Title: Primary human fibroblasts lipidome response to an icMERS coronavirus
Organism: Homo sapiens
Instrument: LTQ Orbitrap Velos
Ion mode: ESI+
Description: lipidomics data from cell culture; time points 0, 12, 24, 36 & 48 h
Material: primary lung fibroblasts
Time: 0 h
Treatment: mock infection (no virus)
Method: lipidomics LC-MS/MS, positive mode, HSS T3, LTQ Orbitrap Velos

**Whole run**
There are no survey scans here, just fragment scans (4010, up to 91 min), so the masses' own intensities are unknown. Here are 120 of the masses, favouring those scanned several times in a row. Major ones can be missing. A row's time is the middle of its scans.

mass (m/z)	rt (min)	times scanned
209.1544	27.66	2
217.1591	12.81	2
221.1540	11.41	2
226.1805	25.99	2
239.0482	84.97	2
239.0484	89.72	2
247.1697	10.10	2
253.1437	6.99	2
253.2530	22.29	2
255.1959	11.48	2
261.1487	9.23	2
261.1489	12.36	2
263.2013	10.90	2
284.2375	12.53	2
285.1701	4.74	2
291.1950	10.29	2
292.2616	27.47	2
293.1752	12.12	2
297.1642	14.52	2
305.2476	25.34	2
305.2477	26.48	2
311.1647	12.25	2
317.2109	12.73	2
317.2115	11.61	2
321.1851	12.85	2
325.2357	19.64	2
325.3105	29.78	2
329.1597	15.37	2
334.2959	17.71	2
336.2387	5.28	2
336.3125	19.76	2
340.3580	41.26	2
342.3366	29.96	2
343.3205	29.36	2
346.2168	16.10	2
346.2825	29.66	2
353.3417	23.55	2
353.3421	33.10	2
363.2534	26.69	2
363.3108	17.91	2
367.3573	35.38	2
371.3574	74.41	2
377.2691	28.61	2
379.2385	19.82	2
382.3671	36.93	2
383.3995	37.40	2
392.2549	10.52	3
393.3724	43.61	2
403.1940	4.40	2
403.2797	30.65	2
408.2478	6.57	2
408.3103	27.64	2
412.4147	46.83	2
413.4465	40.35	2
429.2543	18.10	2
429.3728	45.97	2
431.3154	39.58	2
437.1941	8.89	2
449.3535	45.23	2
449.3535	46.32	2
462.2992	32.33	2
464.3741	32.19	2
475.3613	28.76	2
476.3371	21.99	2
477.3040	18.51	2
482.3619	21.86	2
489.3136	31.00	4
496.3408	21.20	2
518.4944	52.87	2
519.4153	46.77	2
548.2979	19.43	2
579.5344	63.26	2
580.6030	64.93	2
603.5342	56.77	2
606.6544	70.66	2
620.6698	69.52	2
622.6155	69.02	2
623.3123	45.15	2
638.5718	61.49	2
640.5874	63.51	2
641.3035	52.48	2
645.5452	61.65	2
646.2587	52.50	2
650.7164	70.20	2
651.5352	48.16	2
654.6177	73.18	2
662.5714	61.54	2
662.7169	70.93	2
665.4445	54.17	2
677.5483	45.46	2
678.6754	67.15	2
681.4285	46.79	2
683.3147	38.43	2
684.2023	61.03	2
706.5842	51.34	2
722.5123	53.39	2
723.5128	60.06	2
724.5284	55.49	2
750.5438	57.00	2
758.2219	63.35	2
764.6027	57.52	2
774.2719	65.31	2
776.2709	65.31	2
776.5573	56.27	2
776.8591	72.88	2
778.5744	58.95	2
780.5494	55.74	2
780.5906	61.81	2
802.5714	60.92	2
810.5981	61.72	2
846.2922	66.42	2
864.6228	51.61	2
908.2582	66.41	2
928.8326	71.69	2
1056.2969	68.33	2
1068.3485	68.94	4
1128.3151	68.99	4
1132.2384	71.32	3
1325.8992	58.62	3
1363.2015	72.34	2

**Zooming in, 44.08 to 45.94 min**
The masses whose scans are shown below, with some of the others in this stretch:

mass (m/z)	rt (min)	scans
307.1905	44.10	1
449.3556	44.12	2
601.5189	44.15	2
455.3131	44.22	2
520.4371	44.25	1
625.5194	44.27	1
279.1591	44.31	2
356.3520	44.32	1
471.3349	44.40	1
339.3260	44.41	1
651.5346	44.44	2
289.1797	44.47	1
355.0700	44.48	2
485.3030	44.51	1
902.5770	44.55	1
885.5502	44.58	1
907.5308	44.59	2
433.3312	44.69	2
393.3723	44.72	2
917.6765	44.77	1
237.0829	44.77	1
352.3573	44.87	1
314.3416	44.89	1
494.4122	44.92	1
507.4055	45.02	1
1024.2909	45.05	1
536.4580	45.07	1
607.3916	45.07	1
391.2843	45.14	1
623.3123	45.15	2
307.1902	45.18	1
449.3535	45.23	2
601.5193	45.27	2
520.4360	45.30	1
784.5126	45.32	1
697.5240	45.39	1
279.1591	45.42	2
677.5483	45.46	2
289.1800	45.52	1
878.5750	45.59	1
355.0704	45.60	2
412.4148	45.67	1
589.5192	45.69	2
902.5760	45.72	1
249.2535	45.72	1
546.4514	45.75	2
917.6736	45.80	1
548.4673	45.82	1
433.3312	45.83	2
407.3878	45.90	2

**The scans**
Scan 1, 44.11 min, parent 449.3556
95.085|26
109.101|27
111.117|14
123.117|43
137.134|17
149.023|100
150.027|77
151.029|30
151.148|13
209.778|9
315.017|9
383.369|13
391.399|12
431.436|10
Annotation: Low-mass fragments fit 151.148 C11H19+, 123.117 C9H15+, 111.117 C8H15+, 109.101 C8H13+, 95.085 C7H11+. No confident formula. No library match.

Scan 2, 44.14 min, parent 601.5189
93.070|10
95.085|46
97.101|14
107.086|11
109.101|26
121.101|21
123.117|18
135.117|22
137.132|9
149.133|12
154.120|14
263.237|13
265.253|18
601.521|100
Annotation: Ion C39H69O4+, likely [M+H-H2O]+ of C39H70O5; structure open. Confidence 0.81.
Peak assignments: 601.521: precursor; 265.253: C18H33O+; 263.237: C18H31O+; 149.133: C11H17+; 137.132: C10H17+; 135.117: C10H15+; 123.117: C9H15+; 121.101: C9H13+; 109.101: C8H13+; 107.086: C8H11+; 97.101: C7H13+; 95.085: C7H11+; 93.070: C7H9+

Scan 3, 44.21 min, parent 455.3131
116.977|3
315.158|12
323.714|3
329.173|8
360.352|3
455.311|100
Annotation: Ion C27H44NaO4+, likely [M+Na]+ of C27H44O4; structure open. Confidence 0.71. Class: Benzene and substituted derivatives.
Candidates for C27H44O4 [M+Na]+, with the chance of each: CC(C)CCCCCCCOC(=O)c1ccccc1C(=O)OCCCCCCC(C)C, p=0.05; 2-O-(8-methylnonyl) 1-O-nonyl benzene-1,2-dicarboxylate, CCCCCCCCCOC(=O)c1ccccc1C(=O)OCCCCCCCC(C)C, p=0.04; CC(CCCOC(=O)c1ccccc1C(=O)OCCC(C)CC(C)(C)C)CC(C)(C)C (in silico), p=0.03; other, p=0.88
Peak assignments: 455.311: precursor; 329.173: C18H26NaO4+; 315.158: C17H24NaO4+

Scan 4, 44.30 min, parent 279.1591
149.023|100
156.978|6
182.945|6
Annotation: Ion C16H23O4+, likely [M+H]+ of C16H22O4; structure open. Confidence 0.78. Class: Benzene and substituted derivatives.
Candidates for C16H22O4 [M+H]+, with the chance of each: Dibutyl phthalate, CCCCOC(=O)c1ccccc1C(=O)OCCCC, p=0.30; Diisobutyl phthalate, CC(C)COC(=O)c1ccccc1C(=O)OCC(C)C, p=0.07; Octyl hydrogen phthalate, CCCCCCCCOC(=O)c1ccccc1C(=O)O, p=0.07; 2-Methyl butyl propyl phthalate, CCCOC(=O)c1ccccc1C(=O)OCC(C)CC, p=0.03; other, p=0.53
Peak assignments: 149.023: C8H5O3+

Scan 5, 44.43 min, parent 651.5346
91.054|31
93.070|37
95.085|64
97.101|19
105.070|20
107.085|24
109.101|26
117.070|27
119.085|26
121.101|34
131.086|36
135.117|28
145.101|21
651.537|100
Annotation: Ion C43H71O4+, likely [M+H-H2O]+ of C43H72O5; structure open. Confidence 0.89.
Peak assignments: 651.537: precursor; 145.101: C11H13+; 135.117: C10H15+; 131.086: C10H11+; 121.101: C9H13+; 119.085: C9H11+; 117.070: C9H9+; 109.101: C8H13+; 107.085: C8H11+; 105.070: C8H9+; 97.101: C7H13+; 95.085: C7H11+; 93.070: C7H9+; 91.054: C7H7+

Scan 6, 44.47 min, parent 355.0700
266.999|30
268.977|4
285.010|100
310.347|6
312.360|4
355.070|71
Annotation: Likely siloxane background ion. Confidence 0.95.

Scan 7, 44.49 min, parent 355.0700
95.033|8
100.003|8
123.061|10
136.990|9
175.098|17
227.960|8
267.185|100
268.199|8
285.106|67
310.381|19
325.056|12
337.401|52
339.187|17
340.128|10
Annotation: Likely siloxane background ion. This scan alone may not settle the call. Confidence 0.93.

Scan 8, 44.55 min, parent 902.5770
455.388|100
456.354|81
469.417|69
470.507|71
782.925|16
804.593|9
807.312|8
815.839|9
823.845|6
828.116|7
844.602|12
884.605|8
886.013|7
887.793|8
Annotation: Lipid PI 38:5 (C47H81O13P, [M+NH4]+); chains and positions are not fixed. This ion alone may not settle the call. Confidence 0.91.
Peak assignments: 455.388: C31H51O2+

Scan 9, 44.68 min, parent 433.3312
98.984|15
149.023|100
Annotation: Ion formula probably C27H45O4+. Confidence 0.58.
Candidates for C27H44O4 [M+H]+, with the chance of each: 2-O-decyl 1-O-nonyl benzene-1,2-dicarboxylate, CCCCCCCCCCOC(=O)c1ccccc1C(=O)OCCCCCCCCC, p=0.16; other, p=0.84
Peak assignments: 149.023: C8H5O3+

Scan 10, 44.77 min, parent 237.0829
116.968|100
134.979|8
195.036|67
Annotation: Likely inorganic or metal-containing ion. Confidence 0.93.

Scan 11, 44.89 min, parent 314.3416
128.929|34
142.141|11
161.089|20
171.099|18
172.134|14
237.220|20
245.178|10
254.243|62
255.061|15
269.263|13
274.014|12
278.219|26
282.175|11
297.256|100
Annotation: Ion formula probably C20H44NO+. This scan alone may not settle the call. Much of the strong signal is not assigned to this ion.

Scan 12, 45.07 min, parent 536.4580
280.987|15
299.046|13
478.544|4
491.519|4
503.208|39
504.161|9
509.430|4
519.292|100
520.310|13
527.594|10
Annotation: Likely siloxane background ion. This scan alone may not settle the call. Confidence 0.93.

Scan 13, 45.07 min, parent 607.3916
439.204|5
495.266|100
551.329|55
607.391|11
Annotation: Ion C38H56O4P+, likely [M+H]+ of C38H55O4P; structure open. Confidence 0.85.
Candidates for C38H55O4P [M+H]+, with the chance of each: CC(C)(C)c1ccc(OP(=O)(Oc2ccc(C(C)(C)C)cc2C(C)(C)C)Oc2ccc(C(C)(C)C)cc2C(C)(C)C)cc1 (in silico), p=0.16; (2-tert-butylphenyl) bis(2,4-ditert-butylphenyl) phosphate, CC(C)(C)c1ccc(OP(=O)(Oc2ccccc2C(C)(C)C)Oc2ccc(C(C)(C)C)cc2C(C)(C)C)c(C(C)(C)C)c1, p=0.04; other, p=0.80
Peak assignments: 607.391: precursor; 551.329: C34H48O4P+; 495.266: C30H40O4P+; 439.204: C26H32O4P+

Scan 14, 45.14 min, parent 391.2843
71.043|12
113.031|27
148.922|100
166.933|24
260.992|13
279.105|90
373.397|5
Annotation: Ion formula probably C24H39O4+. This scan alone may not settle the call. Much of the strong signal is not assigned to this ion.

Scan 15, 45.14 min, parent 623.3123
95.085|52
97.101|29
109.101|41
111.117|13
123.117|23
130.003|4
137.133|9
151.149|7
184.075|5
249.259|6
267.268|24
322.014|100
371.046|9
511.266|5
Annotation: Low-mass fragments fit 137.133 C10H17+, 123.117 C9H15+, 111.117 C8H15+, 109.101 C8H13+, 97.101 C7H13+, 95.085 C7H11+. No confident formula. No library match.

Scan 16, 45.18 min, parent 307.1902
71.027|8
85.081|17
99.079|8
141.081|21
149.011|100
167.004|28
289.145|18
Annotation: Ion formula probably C18H27O4+. This scan alone may not settle the call. Much of the strong signal is not assigned to this ion.

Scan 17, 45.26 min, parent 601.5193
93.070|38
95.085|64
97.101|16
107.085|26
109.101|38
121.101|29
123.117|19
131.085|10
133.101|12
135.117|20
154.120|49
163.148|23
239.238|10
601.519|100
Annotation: Ion formula probably C39H69O4+.
Peak assignments: 601.519: precursor; 239.238: C16H31O+; 163.148: C12H19+; 135.117: C10H15+; 133.101: C10H13+; 131.085: C10H11+; 123.117: C9H15+; 121.101: C9H13+; 109.101: C8H13+; 107.085: C8H11+; 97.101: C7H13+; 95.085: C7H11+; 93.070: C7H9+

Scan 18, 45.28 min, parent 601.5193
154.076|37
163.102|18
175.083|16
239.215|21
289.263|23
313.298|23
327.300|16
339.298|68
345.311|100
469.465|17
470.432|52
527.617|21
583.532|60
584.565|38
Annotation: Ion formula probably C39H69O4+. This scan alone may not settle the call. Much of the strong signal is not assigned to this ion.

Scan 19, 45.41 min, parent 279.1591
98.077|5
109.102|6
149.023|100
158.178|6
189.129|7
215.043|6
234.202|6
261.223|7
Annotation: Ion C16H23O4+, likely [M+H]+ of C16H22O4; structure open. Confidence 0.83. Class: Benzene and substituted derivatives. This scan alone may not settle the call.
Peak assignments: 149.023: C8H5O3+

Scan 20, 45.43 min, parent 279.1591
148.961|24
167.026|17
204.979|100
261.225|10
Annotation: Ion formula C16H23O4+; adduct and structure open. This scan alone may not settle the call. Much of the strong signal is not assigned to this ion.

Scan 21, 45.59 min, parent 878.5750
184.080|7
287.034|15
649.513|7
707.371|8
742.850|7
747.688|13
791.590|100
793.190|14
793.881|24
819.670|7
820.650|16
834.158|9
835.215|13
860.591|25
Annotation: Ion formula probably C45H85NO13P+.

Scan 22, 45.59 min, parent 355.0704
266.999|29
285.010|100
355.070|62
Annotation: Likely siloxane background ion. Confidence 0.95.

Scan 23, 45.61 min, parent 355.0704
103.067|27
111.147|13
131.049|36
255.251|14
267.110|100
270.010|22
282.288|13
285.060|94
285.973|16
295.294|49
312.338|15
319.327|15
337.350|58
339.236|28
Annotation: Likely siloxane background ion. This scan alone may not settle the call. Confidence 0.93.

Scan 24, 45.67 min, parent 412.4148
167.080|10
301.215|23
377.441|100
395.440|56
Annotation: Ion formula probably C26H54NO2+. Much of the strong signal is not assigned to this ion.

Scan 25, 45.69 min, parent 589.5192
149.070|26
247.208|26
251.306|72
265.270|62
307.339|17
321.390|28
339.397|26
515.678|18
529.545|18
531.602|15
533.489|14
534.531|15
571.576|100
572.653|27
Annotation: Ion formula probably C38H69O4+. Much of the strong signal is not assigned to this ion.

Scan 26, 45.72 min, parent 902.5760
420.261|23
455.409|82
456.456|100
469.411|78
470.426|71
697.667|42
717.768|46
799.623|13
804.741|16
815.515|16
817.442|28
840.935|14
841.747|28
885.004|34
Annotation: Ion formula probably C47H85NO13P+. Confidence 0.56.
Peak assignments: 456.456: C32H58N+; 455.409: C28H55O4+; 420.261: C20H38NO8+

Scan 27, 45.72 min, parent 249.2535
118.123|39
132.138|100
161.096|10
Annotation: Low-mass fragments fit 132.138 C7H18NO+, 118.123 C6H16NO+. No confident formula. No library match.

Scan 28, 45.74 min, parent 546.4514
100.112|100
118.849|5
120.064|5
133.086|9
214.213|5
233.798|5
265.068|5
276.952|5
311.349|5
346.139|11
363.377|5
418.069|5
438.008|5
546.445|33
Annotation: Low-mass fragments fit 133.086 C6H13O3+, 100.112 C6H14N+. No confident formula. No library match.

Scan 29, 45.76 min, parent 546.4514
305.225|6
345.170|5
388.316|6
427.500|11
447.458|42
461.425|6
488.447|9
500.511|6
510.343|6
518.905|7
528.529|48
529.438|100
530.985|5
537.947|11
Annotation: Ion formula probably C34H60NO4+. This scan alone may not settle the call. Much of the strong signal is not assigned to this ion.

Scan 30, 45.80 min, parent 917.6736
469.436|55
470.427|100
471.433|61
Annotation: Ion formula probably C53H94N2O8P+. Confidence 0.73.
Peak assignments: 469.436: C28H57N2O3+

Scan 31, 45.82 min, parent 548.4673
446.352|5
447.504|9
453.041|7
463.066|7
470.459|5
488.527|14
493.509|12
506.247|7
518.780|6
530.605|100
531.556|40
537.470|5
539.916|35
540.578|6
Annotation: Ion formula C34H62NO4+; adduct and structure open. This scan alone may not settle the call. Much of the strong signal is not assigned to this ion.

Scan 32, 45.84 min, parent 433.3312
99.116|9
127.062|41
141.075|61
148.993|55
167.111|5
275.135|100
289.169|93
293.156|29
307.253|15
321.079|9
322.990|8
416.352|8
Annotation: Ion formula probably C27H45O4+. This scan alone may not settle the call. Much of the strong signal is not assigned to this ion.

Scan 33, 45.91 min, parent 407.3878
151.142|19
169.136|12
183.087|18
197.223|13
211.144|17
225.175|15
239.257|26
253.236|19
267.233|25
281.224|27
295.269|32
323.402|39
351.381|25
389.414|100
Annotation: Ion formula C27H51O2+; adduct and structure open. This scan alone may not settle the call. Much of the strong signal is not assigned to this ion.

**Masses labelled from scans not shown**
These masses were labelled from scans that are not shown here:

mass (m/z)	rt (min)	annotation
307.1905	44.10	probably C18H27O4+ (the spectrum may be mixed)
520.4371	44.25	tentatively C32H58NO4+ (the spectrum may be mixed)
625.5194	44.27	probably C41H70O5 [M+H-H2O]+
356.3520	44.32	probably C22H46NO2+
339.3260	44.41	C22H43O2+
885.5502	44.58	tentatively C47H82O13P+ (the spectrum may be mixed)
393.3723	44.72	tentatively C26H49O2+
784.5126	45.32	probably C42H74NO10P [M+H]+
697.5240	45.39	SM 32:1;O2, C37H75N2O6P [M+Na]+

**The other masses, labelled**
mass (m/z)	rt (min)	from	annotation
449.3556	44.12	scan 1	unknown
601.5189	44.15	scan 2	probably C39H70O5 [M+H-H2O]+
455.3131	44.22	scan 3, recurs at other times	probably C27H44O4 [M+Na]+ (perhaps background, or a peak's tail)
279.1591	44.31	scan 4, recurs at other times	probably C16H22O4 [M+H]+ (perhaps background, or a peak's tail)
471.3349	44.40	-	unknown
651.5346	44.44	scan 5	probably C43H72O5 [M+H-H2O]+
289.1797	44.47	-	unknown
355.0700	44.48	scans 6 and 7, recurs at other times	probably a siloxane background ion (perhaps background, or a peak's tail)
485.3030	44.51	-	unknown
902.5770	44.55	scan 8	likely PI 38:5, C47H81O13P [M+NH4]+
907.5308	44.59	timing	probably [M+Na]+ of the molecule that gives 902.5770 (likely PI 38:5)
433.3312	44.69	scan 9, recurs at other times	tentatively C27H45O4+ (perhaps background, or a peak's tail)
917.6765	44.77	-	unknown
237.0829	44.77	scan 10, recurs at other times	probably an inorganic or metal-containing ion (perhaps background, or a peak's tail)
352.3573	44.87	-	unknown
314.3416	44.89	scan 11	tentatively C20H44NO+ (the spectrum may be mixed)
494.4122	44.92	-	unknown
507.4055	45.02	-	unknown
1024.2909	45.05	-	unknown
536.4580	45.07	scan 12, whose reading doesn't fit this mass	unknown
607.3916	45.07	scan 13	probably C38H55O4P [M+H]+
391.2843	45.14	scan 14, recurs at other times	tentatively C24H39O4+ (the spectrum may be mixed) (perhaps background, or a peak's tail)
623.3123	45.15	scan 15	unknown
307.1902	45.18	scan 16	tentatively C18H27O4+ (the spectrum may be mixed)
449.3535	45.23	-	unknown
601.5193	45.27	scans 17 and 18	tentatively C39H69O4+
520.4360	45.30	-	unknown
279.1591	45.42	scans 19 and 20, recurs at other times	probably C16H22O4 [M+H]+ (perhaps background, or a peak's tail)
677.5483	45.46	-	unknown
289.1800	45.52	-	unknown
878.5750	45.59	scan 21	tentatively C45H85NO13P+
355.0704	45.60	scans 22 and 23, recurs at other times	probably a siloxane background ion (perhaps background, or a peak's tail)
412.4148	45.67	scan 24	tentatively C26H54NO2+ (the spectrum may be mixed)
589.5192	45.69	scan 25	tentatively C38H69O4+ (the spectrum may be mixed)
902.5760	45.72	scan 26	tentatively C47H85NO13P+
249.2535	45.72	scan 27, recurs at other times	unknown (perhaps background, or a peak's tail)
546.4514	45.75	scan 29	tentatively C34H60NO4+ (the spectrum may be mixed)
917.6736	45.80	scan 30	tentatively C53H94N2O8P+
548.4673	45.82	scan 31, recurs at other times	probably C34H62NO4+ (the spectrum may be mixed) (perhaps background, or a peak's tail)
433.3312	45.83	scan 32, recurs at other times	tentatively C27H45O4+ (the spectrum may be mixed) (perhaps background, or a peak's tail)
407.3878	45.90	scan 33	probably C27H51O2+ (the spectrum may be mixed)

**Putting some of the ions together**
- At 44.55 min, 2 masses probably come from one molecule, likely PI 38:5 (C47H81O13P): 902.5770 [M+NH4]+ and 907.5308 [M+Na]+.